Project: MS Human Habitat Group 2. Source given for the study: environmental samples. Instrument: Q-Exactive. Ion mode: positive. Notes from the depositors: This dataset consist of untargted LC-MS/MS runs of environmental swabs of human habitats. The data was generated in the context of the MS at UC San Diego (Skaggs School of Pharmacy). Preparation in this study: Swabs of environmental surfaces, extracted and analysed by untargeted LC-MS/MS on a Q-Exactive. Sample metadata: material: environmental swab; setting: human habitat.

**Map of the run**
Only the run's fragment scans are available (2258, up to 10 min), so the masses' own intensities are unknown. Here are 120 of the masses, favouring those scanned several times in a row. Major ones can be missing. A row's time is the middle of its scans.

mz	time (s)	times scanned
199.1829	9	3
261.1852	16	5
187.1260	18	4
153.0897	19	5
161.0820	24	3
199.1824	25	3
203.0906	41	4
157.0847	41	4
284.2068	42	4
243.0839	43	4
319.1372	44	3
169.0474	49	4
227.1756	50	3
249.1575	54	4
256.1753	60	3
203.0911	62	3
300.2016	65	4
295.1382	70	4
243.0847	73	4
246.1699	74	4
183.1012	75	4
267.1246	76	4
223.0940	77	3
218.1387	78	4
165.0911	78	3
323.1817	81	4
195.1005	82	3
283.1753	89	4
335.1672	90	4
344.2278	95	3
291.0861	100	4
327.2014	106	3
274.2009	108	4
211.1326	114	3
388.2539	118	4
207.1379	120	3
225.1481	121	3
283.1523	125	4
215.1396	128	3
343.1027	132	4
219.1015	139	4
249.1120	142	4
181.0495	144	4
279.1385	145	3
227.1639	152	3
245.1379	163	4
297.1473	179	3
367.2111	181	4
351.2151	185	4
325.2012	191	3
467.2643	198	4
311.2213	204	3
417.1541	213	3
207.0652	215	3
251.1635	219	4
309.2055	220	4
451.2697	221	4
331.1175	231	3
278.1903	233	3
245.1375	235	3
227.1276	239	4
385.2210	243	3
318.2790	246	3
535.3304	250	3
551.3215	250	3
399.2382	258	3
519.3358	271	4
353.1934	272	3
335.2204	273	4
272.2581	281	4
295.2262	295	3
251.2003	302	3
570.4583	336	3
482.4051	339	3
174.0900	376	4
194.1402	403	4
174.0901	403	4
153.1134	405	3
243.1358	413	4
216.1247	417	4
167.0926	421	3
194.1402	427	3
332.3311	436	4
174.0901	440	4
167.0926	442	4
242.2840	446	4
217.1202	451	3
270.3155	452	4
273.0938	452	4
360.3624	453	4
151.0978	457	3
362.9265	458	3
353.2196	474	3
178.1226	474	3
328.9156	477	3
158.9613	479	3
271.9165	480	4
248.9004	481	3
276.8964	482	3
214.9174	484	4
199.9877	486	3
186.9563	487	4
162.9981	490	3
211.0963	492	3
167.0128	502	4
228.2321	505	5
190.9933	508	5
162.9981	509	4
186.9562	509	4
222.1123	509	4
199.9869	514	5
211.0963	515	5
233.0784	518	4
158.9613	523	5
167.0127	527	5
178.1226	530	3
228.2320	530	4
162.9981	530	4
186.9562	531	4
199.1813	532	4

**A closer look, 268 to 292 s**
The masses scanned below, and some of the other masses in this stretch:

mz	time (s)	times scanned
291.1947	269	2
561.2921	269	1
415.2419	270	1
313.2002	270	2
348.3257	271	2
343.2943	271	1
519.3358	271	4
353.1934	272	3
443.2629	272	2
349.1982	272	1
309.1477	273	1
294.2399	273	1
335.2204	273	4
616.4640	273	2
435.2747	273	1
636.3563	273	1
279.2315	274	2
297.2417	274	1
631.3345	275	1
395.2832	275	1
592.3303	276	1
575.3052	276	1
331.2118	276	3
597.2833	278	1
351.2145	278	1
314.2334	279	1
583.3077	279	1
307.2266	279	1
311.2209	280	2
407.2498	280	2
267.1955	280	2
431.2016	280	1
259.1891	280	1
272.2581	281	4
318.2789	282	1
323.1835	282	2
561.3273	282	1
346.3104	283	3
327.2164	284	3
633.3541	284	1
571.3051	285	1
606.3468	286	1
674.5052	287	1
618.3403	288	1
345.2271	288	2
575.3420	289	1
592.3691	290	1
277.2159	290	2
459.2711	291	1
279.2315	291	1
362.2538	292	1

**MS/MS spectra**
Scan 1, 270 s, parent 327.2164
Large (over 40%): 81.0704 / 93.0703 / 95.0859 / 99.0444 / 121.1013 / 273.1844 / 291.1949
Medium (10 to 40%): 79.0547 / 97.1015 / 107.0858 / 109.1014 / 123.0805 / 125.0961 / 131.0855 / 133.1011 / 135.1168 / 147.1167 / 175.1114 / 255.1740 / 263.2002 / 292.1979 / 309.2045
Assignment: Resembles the [M+H-H2O]+ spectrum of FA 18:2;O3 (m/z 311.2217); the precursor differs by +O. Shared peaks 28, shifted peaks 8. Ion formula C18H31O5+. The scaffold is a hypothesis.
Peak formulas, by exact mass:
  309.2045: C18H29O4+ (H2O lost)
  291.1949: C18H27O3+ (2 H2O lost)
  273.1844: C18H25O2+ (3 H2O lost)
  255.1740: C18H23O+
  175.1114: C12H15O+
  147.1167: C11H15+
  135.1168: C10H15+
  133.1011: C10H13+
  131.0855: C10H11+
  121.1013: C9H13+
  109.1014: C8H13+
  107.0858: C8H11+
  99.0444: C5H7O2+
  97.1015: C7H13+
  95.0859: C7H11+
  93.0703: C7H9+
  81.0704: C6H9+
  79.0547: C6H7+

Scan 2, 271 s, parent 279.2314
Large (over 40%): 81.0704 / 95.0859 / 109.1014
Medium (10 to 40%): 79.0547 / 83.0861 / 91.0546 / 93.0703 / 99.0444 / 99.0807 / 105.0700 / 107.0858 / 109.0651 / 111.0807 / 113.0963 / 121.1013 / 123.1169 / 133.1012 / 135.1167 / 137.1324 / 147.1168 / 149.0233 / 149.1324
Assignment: FA 18:3, C18H30O2, [M+H]+ (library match). Compound class: fatty acid.
Peak formulas, by exact mass:
  149.1324: C11H17+
  147.1168: C11H15+
  137.1324: C10H17+
  135.1167: C10H15+
  133.1012: C10H13+
  123.1169: C9H15+
  121.1013: C9H13+
  111.0807: C7H11O+
  109.1014: C8H13+
  109.0651: C7H9O+
  107.0858: C8H11+
  105.0700: C8H9+
  99.0807: C6H11O+
  95.0859: C7H11+
  93.0703: C7H9+
  91.0546: C7H7+
  83.0861: C6H11+
  81.0704: C6H9+
  79.0547: C6H7+

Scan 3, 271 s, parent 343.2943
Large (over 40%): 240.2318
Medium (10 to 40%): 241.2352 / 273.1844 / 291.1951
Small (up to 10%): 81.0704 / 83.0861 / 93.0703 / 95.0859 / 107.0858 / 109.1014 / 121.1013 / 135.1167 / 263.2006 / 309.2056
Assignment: The ion is C19H39N2O3+. Confidence 0.99. Likely class: Carboxylic acids and derivatives.
Peak formulas, by exact mass:
  240.2318: C15H30NO+
  135.1167: C10H15+
  121.1013: C9H13+
  109.1014: C8H13+
  107.0858: C8H11+
  95.0859: C7H11+
  93.0703: C7H9+
  83.0861: C6H11+
  81.0704: C6H9+

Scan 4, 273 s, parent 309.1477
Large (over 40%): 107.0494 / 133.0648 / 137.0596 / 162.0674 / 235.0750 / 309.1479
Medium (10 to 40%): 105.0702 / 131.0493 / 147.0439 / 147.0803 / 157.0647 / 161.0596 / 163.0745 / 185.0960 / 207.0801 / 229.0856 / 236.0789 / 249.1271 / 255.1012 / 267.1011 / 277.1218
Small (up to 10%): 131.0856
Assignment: The ion is C20H21O3+. Confidence 0.98.
Peak formulas, by exact mass:
  309.1479: C20H21O3+ precursor
  277.1218: C19H17O2+ (CH4O lost)
  267.1011: C17H15O3+ (C3H6 lost)
  255.1012: C16H15O3+ (C4H6 lost)
  249.1271: C18H17O+ (C2H4O2 lost)
  235.0750: C16H11O2+ (C4H10O lost)
  229.0856: C14H13O3+ (C6H8 lost)
  207.0801: C15H11O+
  185.0960: C13H13O+
  163.0745: C10H11O2+
  162.0674: C10H10O2+•
  161.0596: C10H9O2+
  157.0647: C11H9O+
  147.0803: C10H11O+
  147.0439: C9H7O2+
  137.0596: C8H9O2+
  133.0648: C9H9O+
  131.0856: C10H11+
  131.0493: C9H7O+
  107.0494: C7H7O+
  105.0702: C8H9+

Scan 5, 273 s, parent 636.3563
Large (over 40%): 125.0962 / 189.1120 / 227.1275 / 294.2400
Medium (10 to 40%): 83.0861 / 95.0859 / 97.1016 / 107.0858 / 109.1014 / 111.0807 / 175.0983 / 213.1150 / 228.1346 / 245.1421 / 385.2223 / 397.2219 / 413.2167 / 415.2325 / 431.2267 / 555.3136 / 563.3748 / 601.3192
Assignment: The ion is C30H54NO13+. Confidence 0.98.
Peak formulas, by exact mass:
  601.3192: C30H49O12+ (H2O + NH3 lost)
  555.3136: C29H47O10+
  431.2267: C21H35O9+
  415.2325: C21H35O8+
  413.2167: C21H33O8+
  397.2219: C21H33O7+
  385.2223: C20H33O7+
  245.1421: C15H19NO2+•
  227.1275: C12H19O4+
  213.1150: C14H15NO+•
  189.1120: C9H17O4+
  175.0983: C11H13NO+•
  111.0807: C7H11O+
  109.1014: C8H13+
  107.0858: C8H11+
  97.1016: C7H13+
  95.0859: C7H11+
  83.0861: C6H11+

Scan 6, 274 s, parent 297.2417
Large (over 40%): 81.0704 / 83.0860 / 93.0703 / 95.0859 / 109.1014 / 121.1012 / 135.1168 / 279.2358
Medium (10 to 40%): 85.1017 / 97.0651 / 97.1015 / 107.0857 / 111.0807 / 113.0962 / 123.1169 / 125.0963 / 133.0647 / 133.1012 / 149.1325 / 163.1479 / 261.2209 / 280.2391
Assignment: The ion is C18H33O3+. Confidence 1.00.
Peak formulas, by exact mass:
  261.2209: C18H29O+ (2 H2O lost)
  163.1479: C12H19+
  149.1325: C11H17+
  135.1168: C10H15+
  133.1012: C10H13+
  133.0647: C9H9O+
  123.1169: C9H15+
  121.1012: C9H13+
  113.0962: C7H13O+
  111.0807: C7H11O+
  109.1014: C8H13+
  107.0857: C8H11+
  97.1015: C7H13+
  97.0651: C6H9O+
  95.0859: C7H11+
  93.0703: C7H9+
  85.1017: C6H13+
  83.0860: C6H11+
  81.0704: C6H9+

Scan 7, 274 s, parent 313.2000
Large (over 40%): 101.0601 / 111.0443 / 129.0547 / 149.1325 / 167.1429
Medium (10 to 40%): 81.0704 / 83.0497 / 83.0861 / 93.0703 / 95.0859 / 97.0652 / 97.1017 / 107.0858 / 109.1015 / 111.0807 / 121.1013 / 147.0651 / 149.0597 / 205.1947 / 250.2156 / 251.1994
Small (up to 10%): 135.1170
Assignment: The ion is C17H29O5+. Confidence 0.99.
Peak formulas, by exact mass:
  251.1994: C16H27O2+ (CH2O3 lost)
  205.1947: C15H25+
  167.1429: C11H19O+
  149.1325: C11H17+
  149.0597: C9H9O2+
  147.0651: C6H11O4+
  135.1170: C10H15+
  129.0547: C6H9O3+
  121.1013: C9H13+
  111.0807: C7H11O+
  111.0443: C6H7O2+
  109.1015: C8H13+
  107.0858: C8H11+
  101.0601: C5H9O2+
  97.1017: C7H13+
  97.0652: C6H9O+
  95.0859: C7H11+
  93.0703: C7H9+
  83.0861: C6H11+
  83.0497: C5H7O+
  81.0704: C6H9+

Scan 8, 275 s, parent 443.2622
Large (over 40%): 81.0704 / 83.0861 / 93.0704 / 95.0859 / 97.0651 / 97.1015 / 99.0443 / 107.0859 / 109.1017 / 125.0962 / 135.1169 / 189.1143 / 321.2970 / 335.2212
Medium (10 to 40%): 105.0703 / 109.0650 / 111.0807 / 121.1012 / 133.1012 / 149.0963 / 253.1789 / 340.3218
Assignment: The ion is C23H39O8+. Confidence 0.94.
Peak formulas, by exact mass:
  335.2212: C20H31O4+
  253.1789: C15H25O3+
  149.0963: C10H13O+
  135.1169: C10H15+
  133.1012: C10H13+
  121.1012: C9H13+
  111.0807: C7H11O+
  109.1017: C8H13+
  109.0650: C7H9O+
  107.0859: C8H11+
  105.0703: C8H9+
  99.0443: C5H7O2+
  97.1015: C7H13+
  97.0651: C6H9O+
  95.0859: C7H11+
  93.0704: C7H9+
  83.0861: C6H11+
  81.0704: C6H9+

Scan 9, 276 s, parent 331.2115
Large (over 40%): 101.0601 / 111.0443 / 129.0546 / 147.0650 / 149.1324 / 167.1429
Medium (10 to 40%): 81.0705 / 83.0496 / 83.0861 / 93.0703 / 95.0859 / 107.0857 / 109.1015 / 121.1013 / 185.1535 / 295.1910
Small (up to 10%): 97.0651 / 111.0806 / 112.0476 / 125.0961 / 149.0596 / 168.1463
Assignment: Likely formula C17H30O6 ([M+H]+, ion C17H31O6+). Confidence 0.97.
Peak formulas, by exact mass:
  295.1910: C17H27O4+ (2 H2O lost)
  185.1535: C11H21O2+
  167.1429: C11H19O+
  149.1324: C11H17+
  149.0596: C9H9O2+
  147.0650: C6H11O4+
  129.0546: C6H9O3+
  121.1013: C9H13+
  111.0806: C7H11O+
  111.0443: C6H7O2+
  109.1015: C8H13+
  107.0857: C8H11+
  101.0601: C5H9O2+
  97.0651: C6H9O+
  95.0859: C7H11+
  93.0703: C7H9+
  83.0861: C6H11+
  83.0496: C5H7O+
  81.0705: C6H9+
Candidates for C17H30O6 [M+H]+, with the chance of each:
  O=C(O)CCCCCCCCCCOC(=O)CCCCC(=O)O (in silico), p=8%
  CCCCCCCCC(CC(=O)O)OC(=O)CCCCC(=O)O (in silico), p=3%
  none of these, p=89%

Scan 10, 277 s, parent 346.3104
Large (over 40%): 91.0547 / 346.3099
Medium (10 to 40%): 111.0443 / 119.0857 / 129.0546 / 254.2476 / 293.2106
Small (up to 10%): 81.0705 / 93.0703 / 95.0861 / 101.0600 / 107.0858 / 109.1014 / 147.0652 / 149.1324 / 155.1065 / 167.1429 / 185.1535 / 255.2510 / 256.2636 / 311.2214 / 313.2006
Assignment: Tentative composition C23H40NO+. Confidence 0.86.
Peak formulas, by exact mass:
  346.3099: C23H40NO+ precursor
  256.2636: C16H34NO+ (C7H6 lost)
  254.2476: C16H32NO+ (C7H8 lost)
  167.1429: C11H19O+
  149.1324: C11H17+
  119.0857: C9H11+
  109.1014: C8H13+
  107.0858: C8H11+
  95.0861: C7H11+
  93.0703: C7H9+
  91.0547: C7H7+
  81.0705: C6H9+
Candidates for C23H39NO [M+H]+, with the chance of each:
  CC12CCCCC1CCC1(N)C2CCC2(C)C(CCCC=O)CCC21, p=6%
  N-[(4Z,7Z,10Z,13Z)-nonadeca-4,7,10,13-tetraenyl]butanamide, CCCCCC=CCC=CCC=CCC=CCCCNC(=O)CCC, p=4%
  CC12CCC(CCCCN)C=C1CCC1C2CCC2(C)C(O)CCC12, p=4%
  none of these, p=86%

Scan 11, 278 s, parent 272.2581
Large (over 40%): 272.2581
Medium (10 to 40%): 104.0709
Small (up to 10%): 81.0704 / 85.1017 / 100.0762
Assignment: [M+H]+ of C16H33NO2; probably 2-(Dodecyldimethylammonio)acetate, CCCCCCCCCCCC[N+](C)(C)CC(=O)[O-] or a near isomer. Confidence 0.78. Likely class: Carboxylic acids and derivatives.
Peak formulas, by exact mass:
  272.2581: C16H34NO2+ precursor
  104.0709: C4H10NO2+
  100.0762: C5H10NO+
  85.1017: C6H13+
  81.0704: C6H9+

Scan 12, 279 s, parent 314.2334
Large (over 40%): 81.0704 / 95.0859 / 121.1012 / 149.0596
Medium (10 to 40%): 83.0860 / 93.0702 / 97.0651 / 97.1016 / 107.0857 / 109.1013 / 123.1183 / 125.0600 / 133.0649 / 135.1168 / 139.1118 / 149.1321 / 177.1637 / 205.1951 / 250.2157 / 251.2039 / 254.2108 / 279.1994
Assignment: The ion is C17H32NO4+. Confidence 0.99.
Peak formulas, by exact mass:
  254.2108: C15H28NO2+ (C2H4O2 lost)
  250.2157: C16H28NO+ (CH2O2 + H2O lost)
  205.1951: C15H25+
  177.1637: C13H21+
  149.1321: C11H17+
  149.0596: C9H9O2+
  139.1118: C9H15O+
  135.1168: C10H15+
  133.0649: C9H9O+
  125.0600: C7H9O2+
  121.1012: C9H13+
  109.1013: C8H13+
  107.0857: C8H11+
  97.1016: C7H13+
  97.0651: C6H9O+
  95.0859: C7H11+
  93.0702: C7H9+
  83.0860: C6H11+
  81.0704: C6H9+

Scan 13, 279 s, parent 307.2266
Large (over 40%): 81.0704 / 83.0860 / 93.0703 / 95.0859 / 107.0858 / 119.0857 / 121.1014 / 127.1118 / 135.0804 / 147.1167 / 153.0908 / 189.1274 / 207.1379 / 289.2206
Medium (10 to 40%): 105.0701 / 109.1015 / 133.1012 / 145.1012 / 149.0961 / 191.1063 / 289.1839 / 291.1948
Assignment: Likely formula C19H30O3 ([M+H]+, ion C19H31O3+). Confidence 0.80.
Peak formulas, by exact mass:
  291.1948: C18H27O3+ (CH4 lost)
  207.1379: C13H19O2+
  191.1063: C12H15O2+
  189.1274: C13H17O+
  153.0908: C9H13O2+
  149.0961: C10H13O+
  147.1167: C11H15+
  145.1012: C11H13+
  133.1012: C10H13+
  127.1118: C8H15O+
  121.1014: C9H13+
  119.0857: C9H11+
  109.1015: C8H13+
  107.0858: C8H11+
  105.0701: C8H9+
  95.0859: C7H11+
  93.0703: C7H9+
  83.0860: C6H11+
  81.0704: C6H9+

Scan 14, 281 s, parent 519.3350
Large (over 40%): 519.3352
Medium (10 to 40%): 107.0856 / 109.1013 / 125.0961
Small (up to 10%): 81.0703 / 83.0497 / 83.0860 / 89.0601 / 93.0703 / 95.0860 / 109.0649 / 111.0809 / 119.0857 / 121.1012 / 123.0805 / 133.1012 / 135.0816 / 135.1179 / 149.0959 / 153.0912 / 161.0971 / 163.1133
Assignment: Low-mass fragments fit 135.1179 C10H15+, 133.1012 C10H13+, 121.1012 C9H13+, 119.0857 C9H11+, 111.0809 C7H11O+, 109.1013 C8H13+, 107.0856 C8H11+, 95.0860 C7H11+, 93.0703 C7H9+, 89.0601 C4H9O2+, 83.0860 C6H11+, 83.0497 C5H7O+, 81.0703 C6H9+.

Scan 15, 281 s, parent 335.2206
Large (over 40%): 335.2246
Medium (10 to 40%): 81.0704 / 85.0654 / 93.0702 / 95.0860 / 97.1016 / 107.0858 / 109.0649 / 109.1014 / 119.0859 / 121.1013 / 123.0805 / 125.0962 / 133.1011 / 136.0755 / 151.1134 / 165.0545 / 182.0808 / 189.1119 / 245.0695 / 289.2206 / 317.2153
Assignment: Low-mass fragments fit 133.1011 C10H13+, 121.1013 C9H13+, 119.0859 C9H11+, 109.1014 C8H13+, 107.0858 C8H11+, 97.1016 C7H13+, 95.0860 C7H11+, 93.0702 C7H9+, 85.0654 C5H9O+, 81.0704 C6H9+.

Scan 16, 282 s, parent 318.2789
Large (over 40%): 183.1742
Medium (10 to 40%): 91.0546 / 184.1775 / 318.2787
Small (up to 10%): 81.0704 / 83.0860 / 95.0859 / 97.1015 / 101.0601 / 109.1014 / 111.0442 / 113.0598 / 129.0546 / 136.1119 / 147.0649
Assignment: Likely formula C21H36NO ([M]+, ion C21H36NO+). Confidence 0.79.
Peak formulas, by exact mass:
  318.2787: C21H36NO+ precursor
  183.1742: C12H23O+
  136.1119: C9H14N+
  109.1014: C8H13+
  97.1015: C7H13+
  95.0859: C7H11+
  91.0546: C7H7+
  83.0860: C6H11+
  81.0704: C6H9+
Candidates for C21H36NO [M]+, with the chance of each:
  CCCCCCCCC(=O)CCC[N+](C)(C)Cc1ccccc1 (in silico), p=13%
  none of these, p=87%

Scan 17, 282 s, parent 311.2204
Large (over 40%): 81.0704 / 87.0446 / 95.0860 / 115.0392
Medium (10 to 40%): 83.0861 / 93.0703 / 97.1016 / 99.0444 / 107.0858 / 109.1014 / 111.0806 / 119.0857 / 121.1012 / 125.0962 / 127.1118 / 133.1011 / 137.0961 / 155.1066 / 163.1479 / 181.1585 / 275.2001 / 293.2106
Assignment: The ion is C18H31O4+. Confidence 1.00.
Peak formulas, by exact mass:
  293.2106: C18H29O3+ (H2O lost)
  275.2001: C18H27O2+ (2 H2O lost)
  181.1585: C12H21O+
  163.1479: C12H19+
  155.1066: C9H15O2+
  137.0961: C9H13O+
  133.1011: C10H13+
  127.1118: C8H15O+
  121.1012: C9H13+
  119.0857: C9H11+
  115.0392: C5H7O3+
  111.0806: C7H11O+
  109.1014: C8H13+
  107.0858: C8H11+
  99.0444: C5H7O2+
  97.1016: C7H13+
  95.0860: C7H11+
  93.0703: C7H9+
  87.0446: C4H7O2+
  83.0861: C6H11+
  81.0704: C6H9+

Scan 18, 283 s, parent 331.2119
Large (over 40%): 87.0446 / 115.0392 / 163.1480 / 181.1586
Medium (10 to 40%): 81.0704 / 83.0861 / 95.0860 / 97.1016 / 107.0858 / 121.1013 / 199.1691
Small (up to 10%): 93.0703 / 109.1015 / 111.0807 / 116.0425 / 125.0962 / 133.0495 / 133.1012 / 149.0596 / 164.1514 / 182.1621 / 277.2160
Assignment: Likely formula C17H30O6 ([M+H]+, ion C17H31O6+). Confidence 0.81.
Peak formulas, by exact mass:
  199.1691: C12H23O2+
  181.1586: C12H21O+
  163.1480: C12H19+
  149.0596: C9H9O2+
  133.1012: C10H13+
  133.0495: C5H9O4+
  121.1013: C9H13+
  115.0392: C5H7O3+
  111.0807: C7H11O+
  109.1015: C8H13+
  107.0858: C8H11+
  97.1016: C7H13+
  95.0860: C7H11+
  93.0703: C7H9+
  87.0446: C4H7O2+
  83.0861: C6H11+
  81.0704: C6H9+

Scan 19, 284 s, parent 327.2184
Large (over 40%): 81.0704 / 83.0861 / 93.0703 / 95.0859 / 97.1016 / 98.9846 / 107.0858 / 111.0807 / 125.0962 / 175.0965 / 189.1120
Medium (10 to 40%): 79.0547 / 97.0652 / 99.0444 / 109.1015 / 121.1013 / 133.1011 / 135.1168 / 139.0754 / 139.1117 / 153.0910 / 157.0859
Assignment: Tentative composition C18H31O5+. Confidence 0.79.
Peak formulas, by exact mass:
  189.1120: C9H17O4+
  175.0965: C8H15O4+
  157.0859: C8H13O3+
  153.0910: C9H13O2+
  139.1117: C9H15O+
  139.0754: C8H11O2+
  135.1168: C10H15+
  133.1011: C10H13+
  121.1013: C9H13+
  111.0807: C7H11O+
  109.1015: C8H13+
  107.0858: C8H11+
  99.0444: C5H7O2+
  97.1016: C7H13+
  97.0652: C6H9O+
  95.0859: C7H11+
  93.0703: C7H9+
  83.0861: C6H11+
  81.0704: C6H9+
  79.0547: C6H7+

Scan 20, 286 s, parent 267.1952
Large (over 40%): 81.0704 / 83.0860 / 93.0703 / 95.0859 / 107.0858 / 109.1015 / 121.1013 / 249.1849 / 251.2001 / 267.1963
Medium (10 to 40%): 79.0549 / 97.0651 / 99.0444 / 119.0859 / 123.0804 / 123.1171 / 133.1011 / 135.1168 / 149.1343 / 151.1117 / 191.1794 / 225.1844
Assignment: The ion is C16H27O3+. Confidence 1.00.
Peak formulas, by exact mass:
  267.1963: C16H27O3+ precursor
  249.1849: C16H25O2+ (H2O lost)
  225.1844: C14H25O2+ (C2H2O lost)
  191.1794: C14H23+ (C2H4O3 lost)
  151.1117: C10H15O+
  135.1168: C10H15+
  133.1011: C10H13+
  123.1171: C9H15+
  121.1013: C9H13+
  119.0859: C9H11+
  109.1015: C8H13+
  107.0858: C8H11+
  99.0444: C5H7O2+
  97.0651: C6H9O+
  95.0859: C7H11+
  93.0703: C7H9+
  83.0860: C6H11+
  81.0704: C6H9+
  79.0549: C6H7+

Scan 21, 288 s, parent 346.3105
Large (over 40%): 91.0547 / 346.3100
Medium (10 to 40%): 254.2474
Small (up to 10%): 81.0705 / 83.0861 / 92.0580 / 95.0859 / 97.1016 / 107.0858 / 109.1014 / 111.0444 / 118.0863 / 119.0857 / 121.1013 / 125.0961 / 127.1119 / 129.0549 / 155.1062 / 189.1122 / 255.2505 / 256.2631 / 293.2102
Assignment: Likely formula C23H40NO ([M]+, ion C23H40NO+). Confidence 0.81. Likely class: Benzene and substituted derivatives.
Peak formulas, by exact mass:
  346.3100: C23H40NO+ precursor
  256.2631: C16H34NO+ (C7H6 lost)
  254.2474: C16H32NO+ (C7H8 lost)
  127.1119: C8H15O+
  121.1013: C9H13+
  119.0857: C9H11+
  109.1014: C8H13+
  107.0858: C8H11+
  97.1016: C7H13+
  95.0859: C7H11+
  91.0547: C7H7+
  83.0861: C6H11+
  81.0705: C6H9+
Candidates for C23H40NO [M]+, with the chance of each:
  CC(=O)CCCCCCCCCCCC[N+](C)(C)Cc1ccccc1, p=25%
  none of these, p=75%

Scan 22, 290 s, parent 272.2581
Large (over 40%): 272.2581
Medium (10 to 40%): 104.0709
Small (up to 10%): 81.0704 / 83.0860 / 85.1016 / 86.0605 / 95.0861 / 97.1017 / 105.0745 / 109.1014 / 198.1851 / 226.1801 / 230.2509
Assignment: Likely formula C16H33NO2 ([M+H]+, ion C16H34NO2+). Confidence 0.90.
Peak formulas, by exact mass:
  272.2581: C16H34NO2+ precursor
  198.1851: C12H24NO+ (C4H10O lost)
  109.1014: C8H13+
  104.0709: C4H10NO2+
  97.1017: C7H13+
  95.0861: C7H11+
  86.0605: C4H8NO+
  85.1016: C6H13+
  83.0860: C6H11+
  81.0704: C6H9+

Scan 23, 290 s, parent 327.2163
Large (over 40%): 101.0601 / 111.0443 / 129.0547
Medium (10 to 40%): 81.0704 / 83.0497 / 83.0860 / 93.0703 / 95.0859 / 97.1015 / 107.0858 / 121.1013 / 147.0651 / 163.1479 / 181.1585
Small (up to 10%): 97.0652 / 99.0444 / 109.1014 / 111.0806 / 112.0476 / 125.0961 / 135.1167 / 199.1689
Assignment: Tentative composition C18H31O5+. Confidence 0.85.
Peak formulas, by exact mass:
  199.1689: C12H23O2+
  181.1585: C12H21O+
  163.1479: C12H19+
  147.0651: C6H11O4+
  135.1167: C10H15+
  129.0547: C6H9O3+
  121.1013: C9H13+
  111.0806: C7H11O+
  111.0443: C6H7O2+
  109.1014: C8H13+
  107.0858: C8H11+
  101.0601: C5H9O2+
  99.0444: C5H7O2+
  97.1015: C7H13+
  97.0652: C6H9O+
  95.0859: C7H11+
  93.0703: C7H9+
  83.0860: C6H11+
  83.0497: C5H7O+
  81.0704: C6H9+

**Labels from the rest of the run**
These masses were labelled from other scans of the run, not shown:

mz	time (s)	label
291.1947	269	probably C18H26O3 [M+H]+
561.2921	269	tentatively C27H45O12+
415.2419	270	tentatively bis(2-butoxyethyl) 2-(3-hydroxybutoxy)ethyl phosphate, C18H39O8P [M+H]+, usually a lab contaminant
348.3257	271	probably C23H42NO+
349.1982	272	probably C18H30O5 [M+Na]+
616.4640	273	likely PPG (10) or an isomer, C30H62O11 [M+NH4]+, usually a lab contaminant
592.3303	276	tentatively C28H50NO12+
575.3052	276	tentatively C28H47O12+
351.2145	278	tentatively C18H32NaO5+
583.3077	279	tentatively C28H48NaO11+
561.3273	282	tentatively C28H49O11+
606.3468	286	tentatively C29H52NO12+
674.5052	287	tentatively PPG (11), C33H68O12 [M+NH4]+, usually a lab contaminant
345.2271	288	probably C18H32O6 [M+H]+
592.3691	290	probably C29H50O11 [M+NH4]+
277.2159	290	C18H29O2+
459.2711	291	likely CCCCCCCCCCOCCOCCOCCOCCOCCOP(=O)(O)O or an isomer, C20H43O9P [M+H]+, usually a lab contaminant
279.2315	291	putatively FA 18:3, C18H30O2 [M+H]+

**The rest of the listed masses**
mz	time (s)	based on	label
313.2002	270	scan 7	C17H29O5+
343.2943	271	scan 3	C19H39N2O3+
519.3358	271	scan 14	unassigned
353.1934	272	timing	probably [M+Na]+ of the molecule that gives 331.2118 (C17H30O6)
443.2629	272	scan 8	C23H39O8+
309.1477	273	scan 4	C20H21O3+
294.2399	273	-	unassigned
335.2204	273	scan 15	unassigned
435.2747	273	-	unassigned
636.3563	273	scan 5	C30H54NO13+
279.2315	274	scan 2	putatively FA 18:3, C18H30O2 [M+H]+
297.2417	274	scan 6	C18H33O3+
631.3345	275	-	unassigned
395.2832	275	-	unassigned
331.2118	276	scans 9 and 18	probably C17H30O6 [M+H]+
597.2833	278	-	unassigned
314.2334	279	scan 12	C17H32NO4+
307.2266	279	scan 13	probably C19H30O3 [M+H]+
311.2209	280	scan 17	C18H31O4+
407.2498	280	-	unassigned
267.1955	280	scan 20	C16H27O3+
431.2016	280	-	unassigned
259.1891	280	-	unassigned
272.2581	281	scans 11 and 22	likely 2-(Dodecyldimethylammonio)acetate or an isomer, C16H33NO2 [M+H]+, usually a lab contaminant
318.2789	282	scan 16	probably C21H36NO [M]+
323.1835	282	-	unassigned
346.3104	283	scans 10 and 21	probably C23H40NO [M]+
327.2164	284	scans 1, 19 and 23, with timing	probably [M+H-H2O]+ of the molecule that gives 345.2271 (C18H32O6)
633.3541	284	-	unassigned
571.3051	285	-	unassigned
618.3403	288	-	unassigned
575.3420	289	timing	probably [M+H]+ of the molecule that gives 592.3691 (C29H50O11)
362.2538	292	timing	probably [M+NH4]+ of the molecule that gives 345.2271 (C18H32O6)

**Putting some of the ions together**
- At 276 s, 2 masses probably come from one molecule, C17H30O6: 331.2118 [M+H]+ and 353.1934 [M+Na]+.
- At 288 s, 3 masses probably come from one molecule, C18H32O6: 345.2271 [M+H]+, 362.2538 [M+NH4]+ and 327.2164 [M+H-H2O]+.
- At 290 s, 2 masses probably come from one molecule, C29H50O11: 592.3691 [M+NH4]+ and 575.3420 [M+H]+.